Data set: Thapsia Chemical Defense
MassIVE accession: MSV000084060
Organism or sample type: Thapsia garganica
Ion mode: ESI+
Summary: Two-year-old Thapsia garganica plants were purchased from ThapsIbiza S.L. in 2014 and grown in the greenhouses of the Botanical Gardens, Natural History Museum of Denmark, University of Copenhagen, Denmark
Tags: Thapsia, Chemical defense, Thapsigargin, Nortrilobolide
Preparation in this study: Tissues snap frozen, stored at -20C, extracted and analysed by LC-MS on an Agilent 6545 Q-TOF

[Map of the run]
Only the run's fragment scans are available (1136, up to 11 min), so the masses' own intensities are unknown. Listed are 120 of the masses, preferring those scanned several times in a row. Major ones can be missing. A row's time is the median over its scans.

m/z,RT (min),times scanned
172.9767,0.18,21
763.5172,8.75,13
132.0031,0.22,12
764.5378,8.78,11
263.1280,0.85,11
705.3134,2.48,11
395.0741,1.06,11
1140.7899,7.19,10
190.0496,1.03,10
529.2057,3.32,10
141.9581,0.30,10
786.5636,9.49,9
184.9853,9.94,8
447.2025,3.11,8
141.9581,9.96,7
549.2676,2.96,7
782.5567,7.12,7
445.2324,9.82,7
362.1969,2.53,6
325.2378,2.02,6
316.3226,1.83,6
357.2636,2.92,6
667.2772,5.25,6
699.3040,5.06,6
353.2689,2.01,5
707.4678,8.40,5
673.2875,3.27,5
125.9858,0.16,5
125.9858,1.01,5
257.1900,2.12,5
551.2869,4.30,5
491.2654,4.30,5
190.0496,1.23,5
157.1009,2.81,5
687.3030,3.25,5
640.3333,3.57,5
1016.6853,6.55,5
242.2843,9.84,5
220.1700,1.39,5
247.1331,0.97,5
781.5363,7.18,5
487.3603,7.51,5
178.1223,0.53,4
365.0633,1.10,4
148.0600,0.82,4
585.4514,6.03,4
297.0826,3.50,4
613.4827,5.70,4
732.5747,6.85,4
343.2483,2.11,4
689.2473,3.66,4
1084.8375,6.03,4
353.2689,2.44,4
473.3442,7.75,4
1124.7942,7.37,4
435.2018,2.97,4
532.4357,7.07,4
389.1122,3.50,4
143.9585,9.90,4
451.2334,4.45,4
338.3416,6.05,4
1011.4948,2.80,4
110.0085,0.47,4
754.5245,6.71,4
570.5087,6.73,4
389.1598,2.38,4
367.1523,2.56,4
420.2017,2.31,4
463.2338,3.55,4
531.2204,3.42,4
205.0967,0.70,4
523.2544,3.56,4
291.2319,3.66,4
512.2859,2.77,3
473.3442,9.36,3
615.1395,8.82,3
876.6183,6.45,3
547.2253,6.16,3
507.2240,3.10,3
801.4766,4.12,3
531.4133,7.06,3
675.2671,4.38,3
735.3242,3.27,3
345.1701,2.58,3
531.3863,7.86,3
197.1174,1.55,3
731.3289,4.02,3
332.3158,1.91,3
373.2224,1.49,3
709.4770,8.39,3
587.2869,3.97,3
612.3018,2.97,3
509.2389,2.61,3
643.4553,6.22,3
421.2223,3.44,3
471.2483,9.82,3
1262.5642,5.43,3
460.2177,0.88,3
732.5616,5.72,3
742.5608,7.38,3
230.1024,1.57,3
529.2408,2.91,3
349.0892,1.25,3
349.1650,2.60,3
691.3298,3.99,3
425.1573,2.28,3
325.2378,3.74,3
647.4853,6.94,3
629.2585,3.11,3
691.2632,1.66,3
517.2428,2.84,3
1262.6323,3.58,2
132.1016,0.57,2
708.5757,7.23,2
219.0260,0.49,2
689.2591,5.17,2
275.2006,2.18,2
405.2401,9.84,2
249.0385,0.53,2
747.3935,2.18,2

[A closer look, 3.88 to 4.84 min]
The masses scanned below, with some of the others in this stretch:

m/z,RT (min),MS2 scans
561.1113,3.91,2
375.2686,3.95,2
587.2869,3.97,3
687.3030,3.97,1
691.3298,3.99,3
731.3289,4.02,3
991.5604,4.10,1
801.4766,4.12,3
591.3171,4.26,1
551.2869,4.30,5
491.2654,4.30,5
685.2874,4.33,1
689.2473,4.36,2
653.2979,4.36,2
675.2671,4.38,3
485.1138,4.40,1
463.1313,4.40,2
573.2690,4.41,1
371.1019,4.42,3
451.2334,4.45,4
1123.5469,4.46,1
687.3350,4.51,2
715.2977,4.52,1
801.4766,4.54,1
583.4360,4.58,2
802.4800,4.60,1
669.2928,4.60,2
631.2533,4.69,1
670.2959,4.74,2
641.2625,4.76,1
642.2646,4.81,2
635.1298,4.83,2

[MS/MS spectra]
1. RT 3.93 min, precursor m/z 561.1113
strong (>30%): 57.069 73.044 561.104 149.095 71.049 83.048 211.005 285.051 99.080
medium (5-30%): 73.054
Small ions: 71.049 C4H7O+, 57.069 C4H9+.

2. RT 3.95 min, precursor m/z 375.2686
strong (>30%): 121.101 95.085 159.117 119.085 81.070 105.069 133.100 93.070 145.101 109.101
Tentative composition C27H35O+.
Candidates, with the chance of each:
13% 3-hydroxy-10'-apo-alpha-carotenal, CC(C=CC=O)=CC=CC=C(C)C=CC=C(C)C=CC1C(C)=CC(O)CC1(C)C as [M+H-H2O]+
9% CC(C=CC=O)=CC=CC=C(C)C=CC=C(C)C=CC1C(C)=CC=CC1(C)C as [M+H]+ (in silico)
78% not listed
Peaks:
81.070 C6H9+
93.070 C7H9+
95.085 C7H11+
105.069 C8H9+
109.101 C8H13+
119.085 C9H11+
121.101 C9H13+
133.100 C10H13+
145.101 C11H13+
159.117 C12H15+

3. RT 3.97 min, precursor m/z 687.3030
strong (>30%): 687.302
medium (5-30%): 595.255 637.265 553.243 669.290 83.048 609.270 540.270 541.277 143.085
Tentative composition C37H43N4O9+.
Candidates for C37H42N4O9 [M+H]+, with the chance of each:
5% C=CC1=C(C)C(=Cc2[nH]c(C=C3NC(=O)C(C)=C3CCC(=O)OC)c(CCC(=O)OC)c2C)N=C1C=C1NC(=O)C(C(O)COC(C)=O)=C1C (in silico)
5% C=CC1=C(C)C(=CC2=NC(=Cc3[nH]c(C=C4NC(=O)C(C)=C4CCC(=O)OC)c(CCC(=O)OC)c3C)C(C)=C2C(O)COC(C)=O)NC1=O (in silico)
90% not listed
Peaks:
83.048 C5H7O+
143.085 C11H11+
595.255 C34H35N4O6+
609.270 C35H37N4O6+
637.265 C36H37N4O7+
669.290 C37H41N4O8+
687.302 precursor

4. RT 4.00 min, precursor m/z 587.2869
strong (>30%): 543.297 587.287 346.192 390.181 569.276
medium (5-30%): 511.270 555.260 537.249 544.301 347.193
Likely formula C33H38N4O6 ([M+H]+, ion C33H39N4O6+).
Peaks:
346.192 C22H24N3O+
390.181 C23H24N3O3+
511.270 C31H35N4O3+
537.249 C32H33N4O4+
543.297 C32H39N4O4+
555.260 C32H35N4O5+
569.276 C33H37N4O5+
587.287 precursor

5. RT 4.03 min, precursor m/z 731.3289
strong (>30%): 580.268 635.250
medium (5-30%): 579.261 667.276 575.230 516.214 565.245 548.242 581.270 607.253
Likely formula C39H46N4O10 ([M+H]+, ion C39H47N4O10+). A better scan would help confirm this.
Peaks:
516.214 C29H30N3O6+
548.242 C35H34NO5+
607.253 C34H39O10+
635.250 C36H35N4O7+
667.276 C37H39N4O8+

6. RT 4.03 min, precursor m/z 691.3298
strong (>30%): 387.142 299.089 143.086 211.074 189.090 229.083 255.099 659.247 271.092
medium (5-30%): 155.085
[M+Na]+ of C34H52O13; best candidate, uncertain: CC=C(C)C(=O)OC1C(C)=C2C(C1OC(=O)CCCCCCC)C(C)(OC(C)=O)CC(OC(=O)CCC)C(O)(C(C)(O)C(=O)O)C2O. A better scan would help confirm this.
Candidates for C34H52O13 [M+Na]+, with the chance of each:
60% CC=C(C)C(=O)OC1C(C)=C2C(C1OC(=O)CCCCCCC)C(C)(OC(C)=O)CC(OC(=O)CCC)C(O)(C(C)(O)C(=O)O)C2O
40% not listed
Peaks:
143.086 C11H11+
155.085 C12H11+
189.090 C12H13O2+
211.074 C14H11O2+
229.083 C12H14NaO3+
271.092 C14H16NaO4+

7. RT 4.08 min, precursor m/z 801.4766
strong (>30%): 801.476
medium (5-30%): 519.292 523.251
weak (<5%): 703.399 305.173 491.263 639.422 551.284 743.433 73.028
Tentative composition C43H70NaO12+.
Peaks:
73.028 C3H5O2+
639.422 C37H60NaO7+
801.476 precursor

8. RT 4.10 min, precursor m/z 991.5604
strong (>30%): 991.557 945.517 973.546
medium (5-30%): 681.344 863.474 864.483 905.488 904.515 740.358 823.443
Neutral losses: H2O to 973.546, C2H6O to 945.517.

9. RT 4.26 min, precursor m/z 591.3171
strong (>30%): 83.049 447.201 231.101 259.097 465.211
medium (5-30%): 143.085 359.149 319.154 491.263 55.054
Tentative composition C32H47O10+.
Peaks:
55.054 C4H7+
83.049 C5H7O+
143.085 C11H11+
231.101 C14H15O3+
259.097 C15H15O4+
319.154 C18H23O5+
359.149 C20H23O6+
447.201 C24H31O8+
465.211 C24H33O9+
491.263 C27H39O8+

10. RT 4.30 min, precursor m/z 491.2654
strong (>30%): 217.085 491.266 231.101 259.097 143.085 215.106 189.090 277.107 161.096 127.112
Likely formula C27H38O8 ([M+H]+, ion C27H39O8+). A better scan would help confirm this.
Peaks:
127.112 C8H15O+
143.085 C11H11+
161.096 C11H13O+
189.090 C12H13O2+
215.106 C14H15O2+
217.085 C13H13O3+
231.101 C14H15O3+
259.097 C15H15O4+
277.107 C15H17O5+
491.266 precursor

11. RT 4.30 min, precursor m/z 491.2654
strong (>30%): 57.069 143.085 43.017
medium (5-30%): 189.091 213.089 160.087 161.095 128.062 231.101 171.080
Likely formula C27H38O8 ([M+H]+, ion C27H39O8+).
Peaks:
43.017 C2H3O+
57.069 C4H9+
128.062 C10H8+•
143.085 C11H11+
160.087 C11H12O+•
161.095 C11H13O+
171.080 C12H11O+
189.091 C12H13O2+
213.089 C14H13O2+
231.101 C14H15O3+

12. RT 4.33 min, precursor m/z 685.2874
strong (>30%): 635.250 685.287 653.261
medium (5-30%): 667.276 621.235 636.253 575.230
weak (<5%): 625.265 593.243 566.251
Likely formula C37H40N4O9 ([M+H]+, ion C37H41N4O9+).
Candidates for C37H40N4O9 [M+H]+, with the chance of each:
8% CCC1(C)C(=O)c2cc3[nH]c(cc4nc(c(C(=O)C(=O)OC)c5[nH]c(cc1n2)c(C)c5C(=O)OC)C(CCC(=O)OC)C4C)c(C)c3C(C)=O
3% CCC1=C(C=O)c2cc3[nH]c(cc4nc(c5c6[nH]c(cc1n2)c(C)c6C(=O)C5(OC)C(=O)OC)C(CCC(=O)OC)C4C)c(C)c3C(O)CO (in silico)
89% not listed
Peaks:
621.235 C35H33N4O7+
625.265 C35H37N4O7+
635.250 C36H35N4O7+
653.261 C36H37N4O8+
667.276 C37H39N4O8+
685.287 precursor

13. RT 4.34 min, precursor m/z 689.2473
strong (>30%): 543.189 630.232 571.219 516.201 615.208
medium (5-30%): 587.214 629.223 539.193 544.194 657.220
Neutral losses: CH4O to 657.220, C2H4O2 to 629.223, C6H10O4 to 543.189. Ranked ion formulas (unconfirmed): C38H38N2NaO9+ 0.15.

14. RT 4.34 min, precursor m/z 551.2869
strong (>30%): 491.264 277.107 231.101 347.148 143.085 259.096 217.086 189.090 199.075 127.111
Tentative composition C29H43O10+.
Peaks:
127.111 C8H15O+
143.085 C11H11+
189.090 C12H13O2+
199.075 C13H11O2+
217.086 C13H13O3+
231.101 C14H15O3+
259.096 C15H15O4+
277.107 C15H17O5+
347.148 C19H23O6+
491.264 C27H39O8+

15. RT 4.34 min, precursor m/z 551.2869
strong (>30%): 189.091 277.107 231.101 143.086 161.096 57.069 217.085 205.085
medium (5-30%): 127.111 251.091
Likely formula C29H42O10 ([M+H]+, ion C29H43O10+).
Candidates for C29H44O11 [M+H-H2O]+, with the chance of each:
11% CCCCCCCC(=O)OC1C(O)C(C)=C2C1C(C)(OC(C)=O)CC(OC(=O)CCC)C1(O)C2OC(=O)C1(C)O
89% not listed
Peaks:
57.069 C4H9+
127.111 C8H15O+
143.086 C11H11+
161.096 C11H13O+
189.091 C12H13O2+
205.085 C12H13O3+
217.085 C13H13O3+
231.101 C14H15O3+
251.091 C13H15O5+
277.107 C15H17O5+

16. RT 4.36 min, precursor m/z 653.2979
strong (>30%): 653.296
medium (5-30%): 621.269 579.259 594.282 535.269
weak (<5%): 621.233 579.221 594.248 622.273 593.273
Likely formula C37H40N4O7 ([M+H]+, ion C37H41N4O7+). Class: Tetrapyrroles and derivatives.
Peaks:
579.221 C33H31N4O6+
579.259 C34H35N4O5+
593.273 C35H37N4O5+
594.248 C36H36NO7+
621.269 C36H37N4O6+
653.296 precursor

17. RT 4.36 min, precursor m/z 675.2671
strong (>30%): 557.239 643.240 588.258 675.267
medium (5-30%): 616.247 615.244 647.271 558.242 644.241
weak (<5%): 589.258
Neutral losses: CO to 647.271, CH4O to 643.240, C2H4O2 to 615.244.

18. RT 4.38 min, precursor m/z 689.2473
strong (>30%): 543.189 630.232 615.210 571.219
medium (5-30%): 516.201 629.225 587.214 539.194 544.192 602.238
Neutral losses: C2H4O2 to 629.225, C6H10O4 to 543.189. Ranked ion formulas (unconfirmed): C38H38N2NaO9+ 0.17.

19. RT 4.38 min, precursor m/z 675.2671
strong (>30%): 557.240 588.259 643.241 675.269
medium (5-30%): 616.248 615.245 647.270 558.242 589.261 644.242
Neutral losses: CO to 647.270, CH4O to 643.241, C2H4O2 to 615.245. Ranked ion formulas (unconfirmed): C34H43O14+ 0.17.

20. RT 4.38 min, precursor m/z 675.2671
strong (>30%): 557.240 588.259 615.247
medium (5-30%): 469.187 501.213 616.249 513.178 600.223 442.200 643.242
Tentative composition C35H39N4O10+.
Peaks:
442.200 C28H28NO4+
588.259 C34H38NO8+
600.223 C34H34NO9+
615.247 C33H35N4O8+
643.242 C34H35N4O9+

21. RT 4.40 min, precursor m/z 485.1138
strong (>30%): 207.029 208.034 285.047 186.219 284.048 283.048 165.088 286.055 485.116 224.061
Not annotated.

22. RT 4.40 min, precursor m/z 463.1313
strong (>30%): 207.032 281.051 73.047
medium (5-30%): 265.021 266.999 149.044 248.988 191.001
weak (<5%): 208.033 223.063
Likely siloxane background ion.

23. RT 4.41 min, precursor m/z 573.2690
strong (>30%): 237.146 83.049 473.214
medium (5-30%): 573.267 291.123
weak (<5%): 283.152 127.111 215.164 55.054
[M+Na]+ of C29H42O10, probably Neohelmanthicin B, CC=C(C)C(=O)OC(c1cc(OC)c2c(c1)OCO2)C(C)OC(=O)C(C)(O)C(C)OC(=O)CCCCCCC.
Candidates for C29H42O10 [M+Na]+, with the chance of each:
71% Neohelmanthicin B, CC=C(C)C(=O)OC(c1cc(OC)c2c(c1)OCO2)C(C)OC(=O)C(C)(O)C(C)OC(=O)CCCCCCC
29% not listed
Peaks:
83.049 C5H7O+ (piece *C(=O)C(C)=CC)
237.146 C12H22NaO3+
291.123 C16H19O5+ (piece *C(C)C(OC(=O)C(C)=CC)c1cc(OC)c2c(c1)OCO2)
573.267 precursor

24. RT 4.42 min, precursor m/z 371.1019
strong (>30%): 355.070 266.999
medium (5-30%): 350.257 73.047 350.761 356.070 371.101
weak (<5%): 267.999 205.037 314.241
Likely siloxane background ion.

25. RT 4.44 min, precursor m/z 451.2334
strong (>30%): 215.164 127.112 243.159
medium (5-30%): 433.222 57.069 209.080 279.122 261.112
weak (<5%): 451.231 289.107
Neutral losses: H2O to 433.222. Ranked ion formulas (unconfirmed): C24H35O8+ 0.79; C25H31N4O4+ 0.20. The first would be C24H34O8 as [M+H]+. Under C24H35O8+: assigned product ions: 433.222 C24H33O7+, 289.107 C16H17O5+, 279.122 C15H19O5+, 261.112 C15H17O4+, 243.159 C13H23O4+, 215.164 C12H23O3+, 209.080 C11H13O4+, 127.112 C8H15O+, 57.069 C4H9+.

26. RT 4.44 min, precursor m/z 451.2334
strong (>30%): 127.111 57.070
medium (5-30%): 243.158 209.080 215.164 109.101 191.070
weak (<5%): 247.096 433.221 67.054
Ranked ion formulas (unconfirmed): C24H35O8+ 0.77; C23H36N2O5P+ 0.12. The first would be C24H34O8 as [M+H]+. Under C24H35O8+: fragments: 247.096 C14H15O4+, 243.158 C13H23O4+, 215.164 C12H23O3+, 209.080 C11H13O4+, 191.070 C11H11O3+, 127.111 C8H15O+, 109.101 C8H13+, 57.070 C4H9+.

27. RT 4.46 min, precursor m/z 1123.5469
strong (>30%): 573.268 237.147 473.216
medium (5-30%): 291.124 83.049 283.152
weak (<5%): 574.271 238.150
Appears at about the same time as scan 23, and together they fit one molecule, C29H42O10, as [M+Na]+ there and [2M+Na]+ here. That would make the ion C58H84NaO20+.
Peaks:
83.049 C5H7O+
291.124 C16H19O5+

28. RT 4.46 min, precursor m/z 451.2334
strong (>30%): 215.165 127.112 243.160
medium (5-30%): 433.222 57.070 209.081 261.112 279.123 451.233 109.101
Neutral losses: H2O to 433.222. Ranked ion formulas (unconfirmed): C24H35O8+ 0.67; C25H31N4O4+ 0.29. The first would be C24H34O8 as [M+H]+. Under C24H35O8+: peaks explained: 433.222 C24H33O7+, 279.123 C15H19O5+, 261.112 C15H17O4+, 243.160 C13H23O4+, 215.165 C12H23O3+, 209.081 C11H13O4+, 127.112 C8H15O+, 109.101 C8H13+, 57.070 C4H9+.

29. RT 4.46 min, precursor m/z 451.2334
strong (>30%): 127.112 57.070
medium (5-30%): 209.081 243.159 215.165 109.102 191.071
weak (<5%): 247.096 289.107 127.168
Ranked ion formulas (unconfirmed): C24H35O8+ 0.77; C25H31N4O4+ 0.21. The first would be C24H34O8 as [M+H]+. Under C24H35O8+: assigned ions: 247.096 C14H15O4+, 243.159 C13H23O4+, 215.165 C12H23O3+, 209.081 C11H13O4+, 191.071 C11H11O3+, 127.112 C8H15O+, 109.102 C8H13+, 57.070 C4H9+.

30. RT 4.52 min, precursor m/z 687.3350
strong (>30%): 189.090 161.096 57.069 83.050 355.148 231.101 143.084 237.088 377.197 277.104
Tentative composition C35H52NaO12+.
Candidates for C35H52O12 [M+Na]+, with the chance of each:
31% CC=C(C)C(=O)OC1C(C)=C2C(C1OC(=O)CCCCCCC)C(C)(OC(C)=O)CC(OC(=O)C(C)CC)C1(O)C2OC(=O)C1(C)O
4% CC=C(C)C(=O)OC1C(C)=C2C(C1OC(=O)CCCC(C)CC)C(C)(OC(C)=O)CC(OC(=O)C(C)CC)C1(O)C2OC(=O)C1(C)O
3% CC=C(C)C(=O)OC1C(C)=C2C(C1OC(=O)CCCCC)C(C)(OC(C)=O)CC(OC(=O)CCC)C1(O)C2OC2OC(C)(C)OC21C
62% not listed
Peaks:
57.069 C4H9+
83.050 C5H7O+
143.084 C11H11+
161.096 C11H13O+
189.090 C12H13O2+
231.101 C14H15O3+
237.088 C14H14NaO2+
377.197 C21H29O6+

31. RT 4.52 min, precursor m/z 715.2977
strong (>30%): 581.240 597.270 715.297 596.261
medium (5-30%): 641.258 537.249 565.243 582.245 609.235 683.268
Tentative composition C38H43N4O10+. Class: Tetrapyrroles and derivatives.
Candidates for C38H42N4O10 [M+H]+, with the chance of each:
31% COC(=O)CCc1c(C)c2cc3nc(cc4nc(cc5[nH]c(cc1[nH]2)c(CCC(=O)OC)c5C)C(C)(CC(=O)OC)C4=O)C(C)(CC(=O)OC)C3=O
8% COC(=O)CCC1=C(C)c2cc3[nH]c(cc4nc(cc5[nH]c(cc1n2)c(CCC(=O)OC)c5C)C(C)(CC(=O)OC)C4=O)C(C)(CC(=O)OC)C3=O
5% COC(=O)CCC1=C(C)c2cc3[nH]c(cc4nc(cc5[nH]c(cc1n2)c(CCC(=O)OC)c5C)C(=O)C4(C)CC(=O)OC)C(=O)C3(C)CC(=O)OC
5% COC(=O)CCc1c(CC(=O)OC)c2cc3nc(cc4nc(cc5[nH]c(cc1[nH]2)c(CCC(=O)OC)c5CC(=O)OC)C(C)(C)C4=O)C(=O)C3(C)C
5% COC(=O)CCc1c(CC(=O)OC)c2cc3nc(cc4nc(cc5[nH]c(cc1[nH]2)c(CCC(=O)OC)c5CC(=O)OC)C(C)(C)C4=O)C(C)(C)C3=O
46% not listed
Peaks:
609.235 C34H33N4O7+
641.258 C35H37N4O8+
683.268 C37H39N4O9+
715.297 precursor

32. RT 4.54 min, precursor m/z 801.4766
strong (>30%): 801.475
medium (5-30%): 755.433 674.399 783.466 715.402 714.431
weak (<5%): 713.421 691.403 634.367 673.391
Neutral losses: H2O to 783.466, C2H6O to 755.433.

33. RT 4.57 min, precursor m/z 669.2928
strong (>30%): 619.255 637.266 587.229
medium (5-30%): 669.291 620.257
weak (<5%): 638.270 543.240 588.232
Tentative composition C37H41N4O8+.
Peaks:
587.229 C35H31N4O5+
619.255 C36H35N4O6+
637.266 C36H37N4O7+
669.291 precursor

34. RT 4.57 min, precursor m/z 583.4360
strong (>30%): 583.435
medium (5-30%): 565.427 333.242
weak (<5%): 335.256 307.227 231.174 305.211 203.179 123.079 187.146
Tentative composition C37H59O5+.
Peaks:
187.146 C14H19+
203.179 C15H23+
231.174 C16H23O+
305.211 C19H29O3+
307.227 C19H31O3+
333.242 C21H33O3+
335.256 C21H35O3+
565.427 C37H57O4+
583.435 precursor

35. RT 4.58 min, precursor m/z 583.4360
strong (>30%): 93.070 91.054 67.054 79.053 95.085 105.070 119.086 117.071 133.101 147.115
Tentative composition C37H59O5+.
Peaks:
67.054 C5H7+
79.053 C6H7+
91.054 C7H7+
93.070 C7H9+
95.085 C7H11+
105.070 C8H9+
117.071 C9H9+
119.086 C9H11+
133.101 C10H13+
147.115 C11H15+

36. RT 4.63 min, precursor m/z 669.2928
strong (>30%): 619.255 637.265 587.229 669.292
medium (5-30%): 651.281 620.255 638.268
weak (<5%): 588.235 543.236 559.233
Tentative composition C37H41N4O8+.
Peaks:
587.229 C35H31N4O5+
619.255 C36H35N4O6+
637.265 C36H37N4O7+
651.281 C37H39N4O7+
669.292 precursor

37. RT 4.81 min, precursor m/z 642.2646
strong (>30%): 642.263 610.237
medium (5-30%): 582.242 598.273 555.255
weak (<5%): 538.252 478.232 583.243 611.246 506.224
Neutral losses: CH4O to 610.237, CO2 to 598.273, C2H4O2 to 582.242.

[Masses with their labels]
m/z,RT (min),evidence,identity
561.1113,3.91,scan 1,not assigned
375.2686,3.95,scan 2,tentatively C27H35O+
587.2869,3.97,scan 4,probably C33H38N4O6 [M+H]+
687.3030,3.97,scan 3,tentatively C37H43N4O9+
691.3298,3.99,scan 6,"tentatively CC=C(C)C(=O)OC1C(C)=C2C(C1OC(=O)CCCCCCC)C(C)(OC(C)=O)CC(OC(=O)CCC)C(O)(C(C)(O)C(=O)O)C2O, C34H52O13 [M+Na]+"
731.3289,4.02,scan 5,probably C39H46N4O10 [M+H]+
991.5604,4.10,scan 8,not assigned
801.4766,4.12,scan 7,tentatively C43H70NaO12+
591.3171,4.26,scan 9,tentatively C32H47O10+
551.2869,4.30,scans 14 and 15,probably C29H42O10 [M+H]+
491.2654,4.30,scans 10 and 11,probably C27H38O8 [M+H]+
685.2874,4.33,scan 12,probably C37H40N4O9 [M+H]+
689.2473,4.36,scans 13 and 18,not assigned
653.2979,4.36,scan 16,probably C37H40N4O7 [M+H]+
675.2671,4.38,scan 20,tentatively C35H39N4O10+
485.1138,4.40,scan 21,not assigned
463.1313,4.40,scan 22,probably a siloxane background ion
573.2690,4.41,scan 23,"likely Neohelmanthicin B, C29H42O10 [M+Na]+"
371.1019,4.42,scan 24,probably a siloxane background ion
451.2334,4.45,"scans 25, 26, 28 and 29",not assigned
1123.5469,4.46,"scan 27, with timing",probably [2M+Na]+ of the molecule that gives 573.2690 (likely Neohelmanthicin B)
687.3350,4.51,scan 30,tentatively C35H52NaO12+
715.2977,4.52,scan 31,tentatively C38H43N4O10+
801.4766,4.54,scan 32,not assigned
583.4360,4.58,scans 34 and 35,tentatively C37H59O5+
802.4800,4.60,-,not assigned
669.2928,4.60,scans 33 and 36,tentatively C37H41N4O8+
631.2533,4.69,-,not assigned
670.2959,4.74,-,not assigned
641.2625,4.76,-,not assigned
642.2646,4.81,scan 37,not assigned
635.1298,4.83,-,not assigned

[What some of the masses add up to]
- At 4.41 min, 2 masses probably come from one molecule, likely Neohelmanthicin B (C29H42O10): 573.2690 [M+Na]+ and 1123.5469 [2M+Na]+.